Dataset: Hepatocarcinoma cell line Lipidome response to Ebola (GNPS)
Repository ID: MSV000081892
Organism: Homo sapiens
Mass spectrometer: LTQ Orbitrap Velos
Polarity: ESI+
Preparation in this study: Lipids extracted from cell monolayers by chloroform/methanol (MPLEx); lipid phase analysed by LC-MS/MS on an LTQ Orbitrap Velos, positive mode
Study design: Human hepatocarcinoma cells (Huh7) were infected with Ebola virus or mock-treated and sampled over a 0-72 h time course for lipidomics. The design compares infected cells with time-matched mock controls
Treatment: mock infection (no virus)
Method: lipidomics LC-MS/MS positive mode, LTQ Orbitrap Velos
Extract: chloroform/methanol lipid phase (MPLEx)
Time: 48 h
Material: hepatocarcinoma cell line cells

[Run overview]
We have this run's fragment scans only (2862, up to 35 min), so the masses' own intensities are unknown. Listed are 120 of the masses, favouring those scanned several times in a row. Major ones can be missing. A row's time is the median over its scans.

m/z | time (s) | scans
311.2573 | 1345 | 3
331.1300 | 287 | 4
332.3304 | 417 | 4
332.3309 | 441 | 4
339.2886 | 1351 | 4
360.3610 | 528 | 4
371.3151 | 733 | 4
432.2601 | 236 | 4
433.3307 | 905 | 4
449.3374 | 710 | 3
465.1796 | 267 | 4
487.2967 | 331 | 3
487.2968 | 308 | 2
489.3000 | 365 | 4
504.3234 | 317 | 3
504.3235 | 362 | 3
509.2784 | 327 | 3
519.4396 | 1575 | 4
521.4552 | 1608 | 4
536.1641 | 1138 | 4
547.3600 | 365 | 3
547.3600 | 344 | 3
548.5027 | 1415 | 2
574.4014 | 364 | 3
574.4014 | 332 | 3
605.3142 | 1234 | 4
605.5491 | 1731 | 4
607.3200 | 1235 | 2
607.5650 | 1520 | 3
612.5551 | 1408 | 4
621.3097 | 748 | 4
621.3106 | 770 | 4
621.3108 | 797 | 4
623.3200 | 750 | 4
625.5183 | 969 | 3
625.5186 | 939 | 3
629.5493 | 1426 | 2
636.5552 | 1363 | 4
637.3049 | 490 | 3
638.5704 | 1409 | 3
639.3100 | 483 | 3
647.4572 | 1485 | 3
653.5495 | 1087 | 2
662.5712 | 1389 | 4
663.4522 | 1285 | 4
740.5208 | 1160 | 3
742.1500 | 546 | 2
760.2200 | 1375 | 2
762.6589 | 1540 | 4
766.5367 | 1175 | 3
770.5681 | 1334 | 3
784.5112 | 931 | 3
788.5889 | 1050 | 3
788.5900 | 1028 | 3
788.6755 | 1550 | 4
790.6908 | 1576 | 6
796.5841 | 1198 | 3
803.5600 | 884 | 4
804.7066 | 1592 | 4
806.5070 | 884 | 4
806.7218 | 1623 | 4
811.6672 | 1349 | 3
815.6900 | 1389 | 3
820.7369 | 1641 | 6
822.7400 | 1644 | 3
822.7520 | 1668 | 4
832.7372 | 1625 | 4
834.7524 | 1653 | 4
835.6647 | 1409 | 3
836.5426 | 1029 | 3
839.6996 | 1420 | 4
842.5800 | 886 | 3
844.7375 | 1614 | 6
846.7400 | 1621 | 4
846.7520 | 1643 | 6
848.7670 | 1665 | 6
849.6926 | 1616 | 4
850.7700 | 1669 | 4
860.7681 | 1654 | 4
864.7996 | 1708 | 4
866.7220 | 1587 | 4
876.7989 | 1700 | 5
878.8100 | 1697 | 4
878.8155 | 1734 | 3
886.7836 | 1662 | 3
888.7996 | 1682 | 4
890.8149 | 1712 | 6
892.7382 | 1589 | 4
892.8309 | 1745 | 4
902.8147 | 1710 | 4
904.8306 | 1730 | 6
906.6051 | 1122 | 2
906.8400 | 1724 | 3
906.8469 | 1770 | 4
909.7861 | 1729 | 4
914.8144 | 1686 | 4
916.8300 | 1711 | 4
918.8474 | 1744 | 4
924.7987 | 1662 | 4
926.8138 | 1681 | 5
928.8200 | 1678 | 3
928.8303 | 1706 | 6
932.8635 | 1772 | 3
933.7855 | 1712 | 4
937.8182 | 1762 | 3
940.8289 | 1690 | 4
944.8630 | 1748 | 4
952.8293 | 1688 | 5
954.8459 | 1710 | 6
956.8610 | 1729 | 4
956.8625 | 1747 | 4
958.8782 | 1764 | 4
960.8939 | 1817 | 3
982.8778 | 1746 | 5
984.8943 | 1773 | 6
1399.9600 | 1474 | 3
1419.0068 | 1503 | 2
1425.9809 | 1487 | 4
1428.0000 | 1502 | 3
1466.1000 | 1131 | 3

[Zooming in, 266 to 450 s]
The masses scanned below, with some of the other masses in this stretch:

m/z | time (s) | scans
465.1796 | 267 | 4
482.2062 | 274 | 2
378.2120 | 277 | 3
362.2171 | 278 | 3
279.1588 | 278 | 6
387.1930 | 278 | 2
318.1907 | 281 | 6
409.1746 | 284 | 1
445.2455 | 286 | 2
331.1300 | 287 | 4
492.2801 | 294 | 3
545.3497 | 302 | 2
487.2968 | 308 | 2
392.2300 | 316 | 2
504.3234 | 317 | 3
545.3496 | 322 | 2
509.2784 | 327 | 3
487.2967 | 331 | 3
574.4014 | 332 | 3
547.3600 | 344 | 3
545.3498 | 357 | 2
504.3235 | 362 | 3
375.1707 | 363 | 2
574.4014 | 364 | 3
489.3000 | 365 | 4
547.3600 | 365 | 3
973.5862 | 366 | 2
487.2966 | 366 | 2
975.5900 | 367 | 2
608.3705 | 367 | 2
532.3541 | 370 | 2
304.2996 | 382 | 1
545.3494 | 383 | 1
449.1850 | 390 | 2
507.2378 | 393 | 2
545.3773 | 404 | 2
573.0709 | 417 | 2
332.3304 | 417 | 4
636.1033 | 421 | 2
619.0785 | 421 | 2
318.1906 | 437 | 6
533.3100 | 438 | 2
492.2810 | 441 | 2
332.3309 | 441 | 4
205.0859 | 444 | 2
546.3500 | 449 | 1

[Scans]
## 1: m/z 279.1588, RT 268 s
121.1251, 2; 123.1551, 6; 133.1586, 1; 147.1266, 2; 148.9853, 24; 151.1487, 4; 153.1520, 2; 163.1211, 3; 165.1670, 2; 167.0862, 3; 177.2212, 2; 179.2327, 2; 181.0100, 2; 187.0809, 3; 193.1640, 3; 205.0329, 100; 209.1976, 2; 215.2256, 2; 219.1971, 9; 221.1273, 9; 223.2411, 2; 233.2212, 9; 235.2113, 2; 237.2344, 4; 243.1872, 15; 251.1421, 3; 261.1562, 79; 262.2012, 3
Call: Composition C16H23O4+; not identified further. This scan alone may not settle the call. Some main peaks are unassigned, so the spectrum may be mixed.

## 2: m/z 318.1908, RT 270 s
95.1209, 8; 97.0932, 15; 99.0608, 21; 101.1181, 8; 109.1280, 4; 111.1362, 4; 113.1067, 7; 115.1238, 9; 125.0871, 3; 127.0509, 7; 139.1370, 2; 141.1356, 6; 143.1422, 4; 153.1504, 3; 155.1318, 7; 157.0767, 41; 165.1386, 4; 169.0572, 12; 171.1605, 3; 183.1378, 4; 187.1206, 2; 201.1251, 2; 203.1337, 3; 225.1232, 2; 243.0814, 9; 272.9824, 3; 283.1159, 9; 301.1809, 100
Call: Composition C15H28NO6+; not identified further. This scan alone may not settle the call. Some main peaks are unassigned, so the spectrum may be mixed.

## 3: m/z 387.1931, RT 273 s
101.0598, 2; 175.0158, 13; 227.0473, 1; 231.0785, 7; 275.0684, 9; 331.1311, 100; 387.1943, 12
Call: Losses from the precursor: C4H8 to 331.1311. Tentative formulas, best first: C19H32O6P+, score 0.19.

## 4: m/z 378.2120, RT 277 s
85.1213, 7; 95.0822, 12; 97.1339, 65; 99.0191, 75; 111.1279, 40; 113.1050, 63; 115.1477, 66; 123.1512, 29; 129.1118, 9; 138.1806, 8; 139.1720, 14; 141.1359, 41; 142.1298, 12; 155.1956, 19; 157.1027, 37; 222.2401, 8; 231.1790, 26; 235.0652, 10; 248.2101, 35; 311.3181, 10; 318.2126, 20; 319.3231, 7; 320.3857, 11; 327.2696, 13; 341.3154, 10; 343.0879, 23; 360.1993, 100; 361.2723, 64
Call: Small ions: 115.1477 C8H19+, 99.0191 C3H3N2O2+.

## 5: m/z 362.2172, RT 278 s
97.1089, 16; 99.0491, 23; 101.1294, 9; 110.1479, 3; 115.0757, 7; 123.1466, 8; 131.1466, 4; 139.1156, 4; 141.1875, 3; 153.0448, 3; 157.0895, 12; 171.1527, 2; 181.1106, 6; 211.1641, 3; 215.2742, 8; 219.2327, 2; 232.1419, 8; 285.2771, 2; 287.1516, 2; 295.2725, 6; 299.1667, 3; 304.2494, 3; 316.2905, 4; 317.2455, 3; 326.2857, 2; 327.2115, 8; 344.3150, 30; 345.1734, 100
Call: Composition C17H32NO7+; not identified further. This scan alone may not settle the call. Some main peaks are unassigned, so the spectrum may be mixed.

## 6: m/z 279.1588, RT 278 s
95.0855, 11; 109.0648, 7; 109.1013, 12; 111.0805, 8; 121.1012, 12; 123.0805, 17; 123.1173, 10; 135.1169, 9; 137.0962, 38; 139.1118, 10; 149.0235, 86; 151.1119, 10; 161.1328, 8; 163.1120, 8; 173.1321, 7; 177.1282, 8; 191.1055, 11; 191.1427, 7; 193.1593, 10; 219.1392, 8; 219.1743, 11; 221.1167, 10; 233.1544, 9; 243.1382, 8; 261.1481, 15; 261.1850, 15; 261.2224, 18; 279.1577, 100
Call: C16H23O4+; most likely C16H22O4 as [M+H]+. No structure assigned. Likely class: Benzene and substituted derivatives.
Peak assignments: 95.0855 = C7H11+ | 109.0648 = C7H9O+ | 109.1013 = C8H13+ | 111.0805 = C7H11O+ | 121.1012 = C9H13+ | 123.0805 = C8H11O+ | 123.1173 = C9H15+ | 135.1169 = C10H15+ | 137.0962 = C9H13O+ | 139.1118 = C9H15O+ | 149.0235 = C8H5O3+ | 151.1119 = C10H15O+ | 161.1328 = C12H17+ | 163.1120 = C11H15O+ | 173.1321 = C13H17+ | 177.1282 = C12H17O+ | 191.1427 = C13H19O+ | 193.1593 = C13H21O+ | 221.1167 = C13H17O3+ | 233.1544 = C15H21O2+ | 243.1382 = C16H19O2+ | 261.1481 = C16H21O3+ | 279.1577 = C16H23O4+ (precursor)
Ranked candidates for C16H22O4 [M+H]+: Dibutyl phthalate, CCCCOC(=O)c1ccccc1C(=O)OCCCC, p=12% | something else, p=88%

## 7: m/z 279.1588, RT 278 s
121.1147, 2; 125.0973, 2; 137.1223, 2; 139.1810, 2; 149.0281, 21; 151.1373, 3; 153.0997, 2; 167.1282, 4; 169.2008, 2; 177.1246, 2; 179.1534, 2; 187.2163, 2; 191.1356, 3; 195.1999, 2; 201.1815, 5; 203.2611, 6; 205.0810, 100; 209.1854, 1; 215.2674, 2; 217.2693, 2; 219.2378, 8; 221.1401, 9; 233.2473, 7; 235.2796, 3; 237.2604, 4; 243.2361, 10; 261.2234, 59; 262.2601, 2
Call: Tentative composition C16H23O4+. Some main peaks are unassigned, so the spectrum may be mixed.

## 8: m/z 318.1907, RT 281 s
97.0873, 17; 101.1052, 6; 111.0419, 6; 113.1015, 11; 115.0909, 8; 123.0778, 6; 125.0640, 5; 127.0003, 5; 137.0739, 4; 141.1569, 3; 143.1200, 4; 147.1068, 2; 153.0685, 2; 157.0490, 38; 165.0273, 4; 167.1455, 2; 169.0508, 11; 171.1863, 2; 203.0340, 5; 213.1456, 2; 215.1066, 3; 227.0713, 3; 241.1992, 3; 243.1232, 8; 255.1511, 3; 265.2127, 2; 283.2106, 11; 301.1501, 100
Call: Composition C15H28NO6+; not identified further. This scan alone may not settle the call.

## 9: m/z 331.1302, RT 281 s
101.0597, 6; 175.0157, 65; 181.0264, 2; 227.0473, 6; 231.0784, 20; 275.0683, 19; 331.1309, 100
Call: Tentative composition C15H24O6P+.
Peak assignments: 101.0597 = C5H9O2+ | 175.0157 = C6H8O4P+ | 227.0473 = C10H12O4P+ | 231.0784 = C10H16O4P+ | 275.0683 = C11H16O6P+ | 331.1309 = C15H24O6P+ (precursor)
Ranked candidates for C15H23O6P [M+H]+: CCCCOP(=O)(OCC1(CO)COC1)Oc1ccccc1 (in silico), p=15% | something else, p=85%

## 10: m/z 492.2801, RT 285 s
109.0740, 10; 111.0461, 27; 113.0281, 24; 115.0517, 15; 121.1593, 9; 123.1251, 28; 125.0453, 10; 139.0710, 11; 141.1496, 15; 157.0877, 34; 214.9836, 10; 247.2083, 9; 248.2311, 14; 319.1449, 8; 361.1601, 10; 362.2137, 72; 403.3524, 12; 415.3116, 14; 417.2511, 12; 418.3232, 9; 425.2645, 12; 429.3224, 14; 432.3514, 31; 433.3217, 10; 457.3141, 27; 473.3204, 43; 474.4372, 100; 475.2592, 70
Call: Tentative composition C23H42NO10+. This scan alone may not settle the call. Some main peaks are unassigned, so the spectrum may be mixed.

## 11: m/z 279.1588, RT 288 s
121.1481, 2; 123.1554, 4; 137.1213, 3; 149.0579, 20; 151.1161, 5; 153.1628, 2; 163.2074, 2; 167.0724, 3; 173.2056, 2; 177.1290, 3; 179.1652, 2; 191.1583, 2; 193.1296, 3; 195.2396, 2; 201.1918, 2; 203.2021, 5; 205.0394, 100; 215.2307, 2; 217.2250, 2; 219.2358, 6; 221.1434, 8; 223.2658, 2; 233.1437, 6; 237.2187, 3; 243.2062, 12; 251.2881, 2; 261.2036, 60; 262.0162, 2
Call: Composition C16H23O4+; not identified further. This scan alone may not settle the call. Some main peaks are unassigned, so the spectrum may be mixed.

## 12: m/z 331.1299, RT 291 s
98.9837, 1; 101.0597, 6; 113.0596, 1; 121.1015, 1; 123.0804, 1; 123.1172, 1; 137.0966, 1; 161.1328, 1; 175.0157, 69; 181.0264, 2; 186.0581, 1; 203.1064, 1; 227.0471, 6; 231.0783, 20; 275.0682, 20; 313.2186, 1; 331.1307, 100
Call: Tentative composition C15H24O6P+.
Peak assignments: 101.0597 = C5H9O2+ | 175.0157 = C6H8O4P+ | 227.0471 = C10H12O4P+ | 231.0783 = C10H16O4P+ | 275.0682 = C11H16O6P+ | 331.1307 = C15H24O6P+ (precursor)
Ranked candidates for C15H23O6P [M+H]+: CCCCOP(=O)(OCC1(CO)COC1)Oc1ccccc1 (in silico), p=15% | something else, p=85%

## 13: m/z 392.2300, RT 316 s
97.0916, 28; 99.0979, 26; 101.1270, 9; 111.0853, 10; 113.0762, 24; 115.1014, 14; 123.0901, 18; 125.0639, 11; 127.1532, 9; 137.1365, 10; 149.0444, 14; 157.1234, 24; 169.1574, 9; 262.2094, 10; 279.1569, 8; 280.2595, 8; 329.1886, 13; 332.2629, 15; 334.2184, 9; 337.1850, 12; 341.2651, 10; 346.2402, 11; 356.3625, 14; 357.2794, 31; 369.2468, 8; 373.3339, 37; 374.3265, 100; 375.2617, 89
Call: No confident match or formula.

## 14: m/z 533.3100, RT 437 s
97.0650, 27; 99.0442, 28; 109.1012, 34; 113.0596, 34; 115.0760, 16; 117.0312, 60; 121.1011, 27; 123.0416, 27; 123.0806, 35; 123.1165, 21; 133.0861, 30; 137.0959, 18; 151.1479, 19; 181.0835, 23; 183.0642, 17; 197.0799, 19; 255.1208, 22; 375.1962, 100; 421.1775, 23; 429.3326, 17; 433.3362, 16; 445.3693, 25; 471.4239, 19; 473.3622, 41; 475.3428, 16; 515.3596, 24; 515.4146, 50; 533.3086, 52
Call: Tentative composition C28H46NaO8+. This scan alone may not settle the call.
Peak assignments: 97.0650 = C6H9O+ | 99.0442 = C5H7O2+ | 109.1012 = C8H13+ | 113.0596 = C6H9O2+ | 115.0760 = C6H11O2+ | 117.0312 = C6H6NaO+ | 121.1011 = C9H13+ | 123.0416 = C5H8NaO2+ | 123.0806 = C8H11O+ | 123.1165 = C9H15+ | 137.0959 = C9H13O+ | 151.1479 = C11H19+ | 181.0835 = C8H14NaO3+ | 255.1208 = C11H20NaO5+ | 533.3086 = C28H46NaO8+ (precursor)

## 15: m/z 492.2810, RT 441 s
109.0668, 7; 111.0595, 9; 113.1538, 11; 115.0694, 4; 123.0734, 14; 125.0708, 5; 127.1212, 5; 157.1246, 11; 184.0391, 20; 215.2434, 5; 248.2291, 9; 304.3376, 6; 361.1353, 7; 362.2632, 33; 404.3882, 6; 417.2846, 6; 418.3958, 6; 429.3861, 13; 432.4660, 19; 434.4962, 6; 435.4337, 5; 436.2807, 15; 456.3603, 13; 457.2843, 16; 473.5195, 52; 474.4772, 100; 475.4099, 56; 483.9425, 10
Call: Tentative composition C23H42NO10+. This scan alone may not settle the call. Some main peaks are unassigned, so the spectrum may be mixed.

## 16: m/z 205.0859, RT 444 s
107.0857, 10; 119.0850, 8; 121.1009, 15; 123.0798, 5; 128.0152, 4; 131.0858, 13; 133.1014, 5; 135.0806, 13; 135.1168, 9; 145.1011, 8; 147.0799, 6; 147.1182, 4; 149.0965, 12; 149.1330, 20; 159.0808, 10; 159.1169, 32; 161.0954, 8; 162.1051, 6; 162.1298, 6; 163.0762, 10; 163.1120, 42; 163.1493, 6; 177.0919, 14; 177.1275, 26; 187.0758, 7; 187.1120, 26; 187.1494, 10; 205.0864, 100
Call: Tentative composition C12H13O3+. This scan alone may not settle the call.

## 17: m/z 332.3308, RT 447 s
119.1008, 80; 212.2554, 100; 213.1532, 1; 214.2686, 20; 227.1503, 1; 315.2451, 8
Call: Tentative composition C23H42N+. This scan alone may not settle the call. Some main peaks are unassigned, so the spectrum may be mixed.

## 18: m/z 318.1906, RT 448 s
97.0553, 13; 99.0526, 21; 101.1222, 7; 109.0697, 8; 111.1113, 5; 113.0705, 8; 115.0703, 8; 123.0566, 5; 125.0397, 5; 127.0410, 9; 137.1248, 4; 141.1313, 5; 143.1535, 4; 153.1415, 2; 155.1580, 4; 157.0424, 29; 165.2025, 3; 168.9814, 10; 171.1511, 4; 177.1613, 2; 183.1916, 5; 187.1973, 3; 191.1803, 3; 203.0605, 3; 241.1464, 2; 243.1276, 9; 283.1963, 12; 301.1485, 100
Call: Composition C15H28NO6+; not identified further. This scan alone may not settle the call. Some main peaks are unassigned, so the spectrum may be mixed.

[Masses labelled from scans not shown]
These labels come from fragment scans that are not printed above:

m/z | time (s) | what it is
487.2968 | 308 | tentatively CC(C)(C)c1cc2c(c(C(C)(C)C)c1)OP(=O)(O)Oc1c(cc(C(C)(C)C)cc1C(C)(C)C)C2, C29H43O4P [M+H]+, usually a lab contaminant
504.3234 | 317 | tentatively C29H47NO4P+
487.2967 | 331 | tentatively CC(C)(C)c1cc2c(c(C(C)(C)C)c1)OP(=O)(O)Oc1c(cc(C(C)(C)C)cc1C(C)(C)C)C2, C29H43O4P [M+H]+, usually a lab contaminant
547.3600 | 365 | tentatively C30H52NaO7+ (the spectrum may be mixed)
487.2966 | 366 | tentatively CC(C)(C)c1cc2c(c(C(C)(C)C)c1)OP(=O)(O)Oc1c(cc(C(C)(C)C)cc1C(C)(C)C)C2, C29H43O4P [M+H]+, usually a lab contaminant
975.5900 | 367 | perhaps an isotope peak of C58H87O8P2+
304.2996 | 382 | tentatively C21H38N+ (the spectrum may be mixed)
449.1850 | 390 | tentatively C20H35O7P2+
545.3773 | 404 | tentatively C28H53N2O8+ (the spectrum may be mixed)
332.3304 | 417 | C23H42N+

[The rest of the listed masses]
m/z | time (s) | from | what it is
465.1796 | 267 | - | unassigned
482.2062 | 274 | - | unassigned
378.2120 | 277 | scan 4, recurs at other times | unassigned (perhaps background, or a peak's tail)
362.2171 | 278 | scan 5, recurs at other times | probably C17H32NO7+ (the spectrum may be mixed) (perhaps background, or a peak's tail)
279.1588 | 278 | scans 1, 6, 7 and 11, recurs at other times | probably C16H22O4 [M+H]+ (perhaps background, or a peak's tail)
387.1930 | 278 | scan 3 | unassigned
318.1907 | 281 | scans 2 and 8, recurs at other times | probably C15H28NO6+ (the spectrum may be mixed) (perhaps background, or a peak's tail)
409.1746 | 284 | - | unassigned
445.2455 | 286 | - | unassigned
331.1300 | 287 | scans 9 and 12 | tentatively C15H24O6P+
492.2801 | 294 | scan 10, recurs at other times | tentatively C23H42NO10+ (the spectrum may be mixed) (perhaps background, or a peak's tail)
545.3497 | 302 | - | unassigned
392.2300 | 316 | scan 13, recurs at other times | unassigned (perhaps background, or a peak's tail)
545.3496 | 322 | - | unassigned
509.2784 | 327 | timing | probably [M+Na]+ of the molecule that gives 487.2967 (C29H43O4P), usually a lab contaminant
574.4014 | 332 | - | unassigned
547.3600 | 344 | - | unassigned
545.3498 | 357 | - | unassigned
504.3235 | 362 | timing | probably [M+NH4]+ of the molecule that gives 487.2966 (C29H43O4P), usually a lab contaminant
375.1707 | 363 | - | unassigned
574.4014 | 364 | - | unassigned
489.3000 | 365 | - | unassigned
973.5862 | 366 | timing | probably [2M+H]+ of the molecule that gives 487.2966 (C29H43O4P), usually a lab contaminant
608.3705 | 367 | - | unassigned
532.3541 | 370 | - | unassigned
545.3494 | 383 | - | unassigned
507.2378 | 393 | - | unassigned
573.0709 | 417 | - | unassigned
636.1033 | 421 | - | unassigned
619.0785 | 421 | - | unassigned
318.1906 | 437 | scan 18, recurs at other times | probably C15H28NO6+ (the spectrum may be mixed) (perhaps background, or a peak's tail)
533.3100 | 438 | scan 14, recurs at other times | tentatively C28H46NaO8+ (perhaps background, or a peak's tail)
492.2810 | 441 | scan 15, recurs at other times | tentatively C23H42NO10+ (the spectrum may be mixed) (perhaps background, or a peak's tail)
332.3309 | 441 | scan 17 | tentatively C23H42N+ (the spectrum may be mixed)
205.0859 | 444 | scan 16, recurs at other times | tentatively C12H13O3+ (perhaps background, or a peak's tail)
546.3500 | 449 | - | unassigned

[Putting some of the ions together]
- At 331 s, 2 masses probably come from one molecule, tentatively CC(C)(C)c1cc2c(c(C(C)(C)C)c1)OP(=O)(O)Oc1c(cc(C(C)(C)C)cc1C(C)(C)C)C2 (C29H43O4P), usually a lab contaminant: 487.2967 [M+H]+ and 509.2784 [M+Na]+.
- At 366 s, 3 masses probably come from one molecule, tentatively CC(C)(C)c1cc2c(c(C(C)(C)C)c1)OP(=O)(O)Oc1c(cc(C(C)(C)C)cc1C(C)(C)C)C2 (C29H43O4P), usually a lab contaminant: 487.2966 [M+H]+, 504.3235 [M+NH4]+ and 973.5862 [2M+H]+.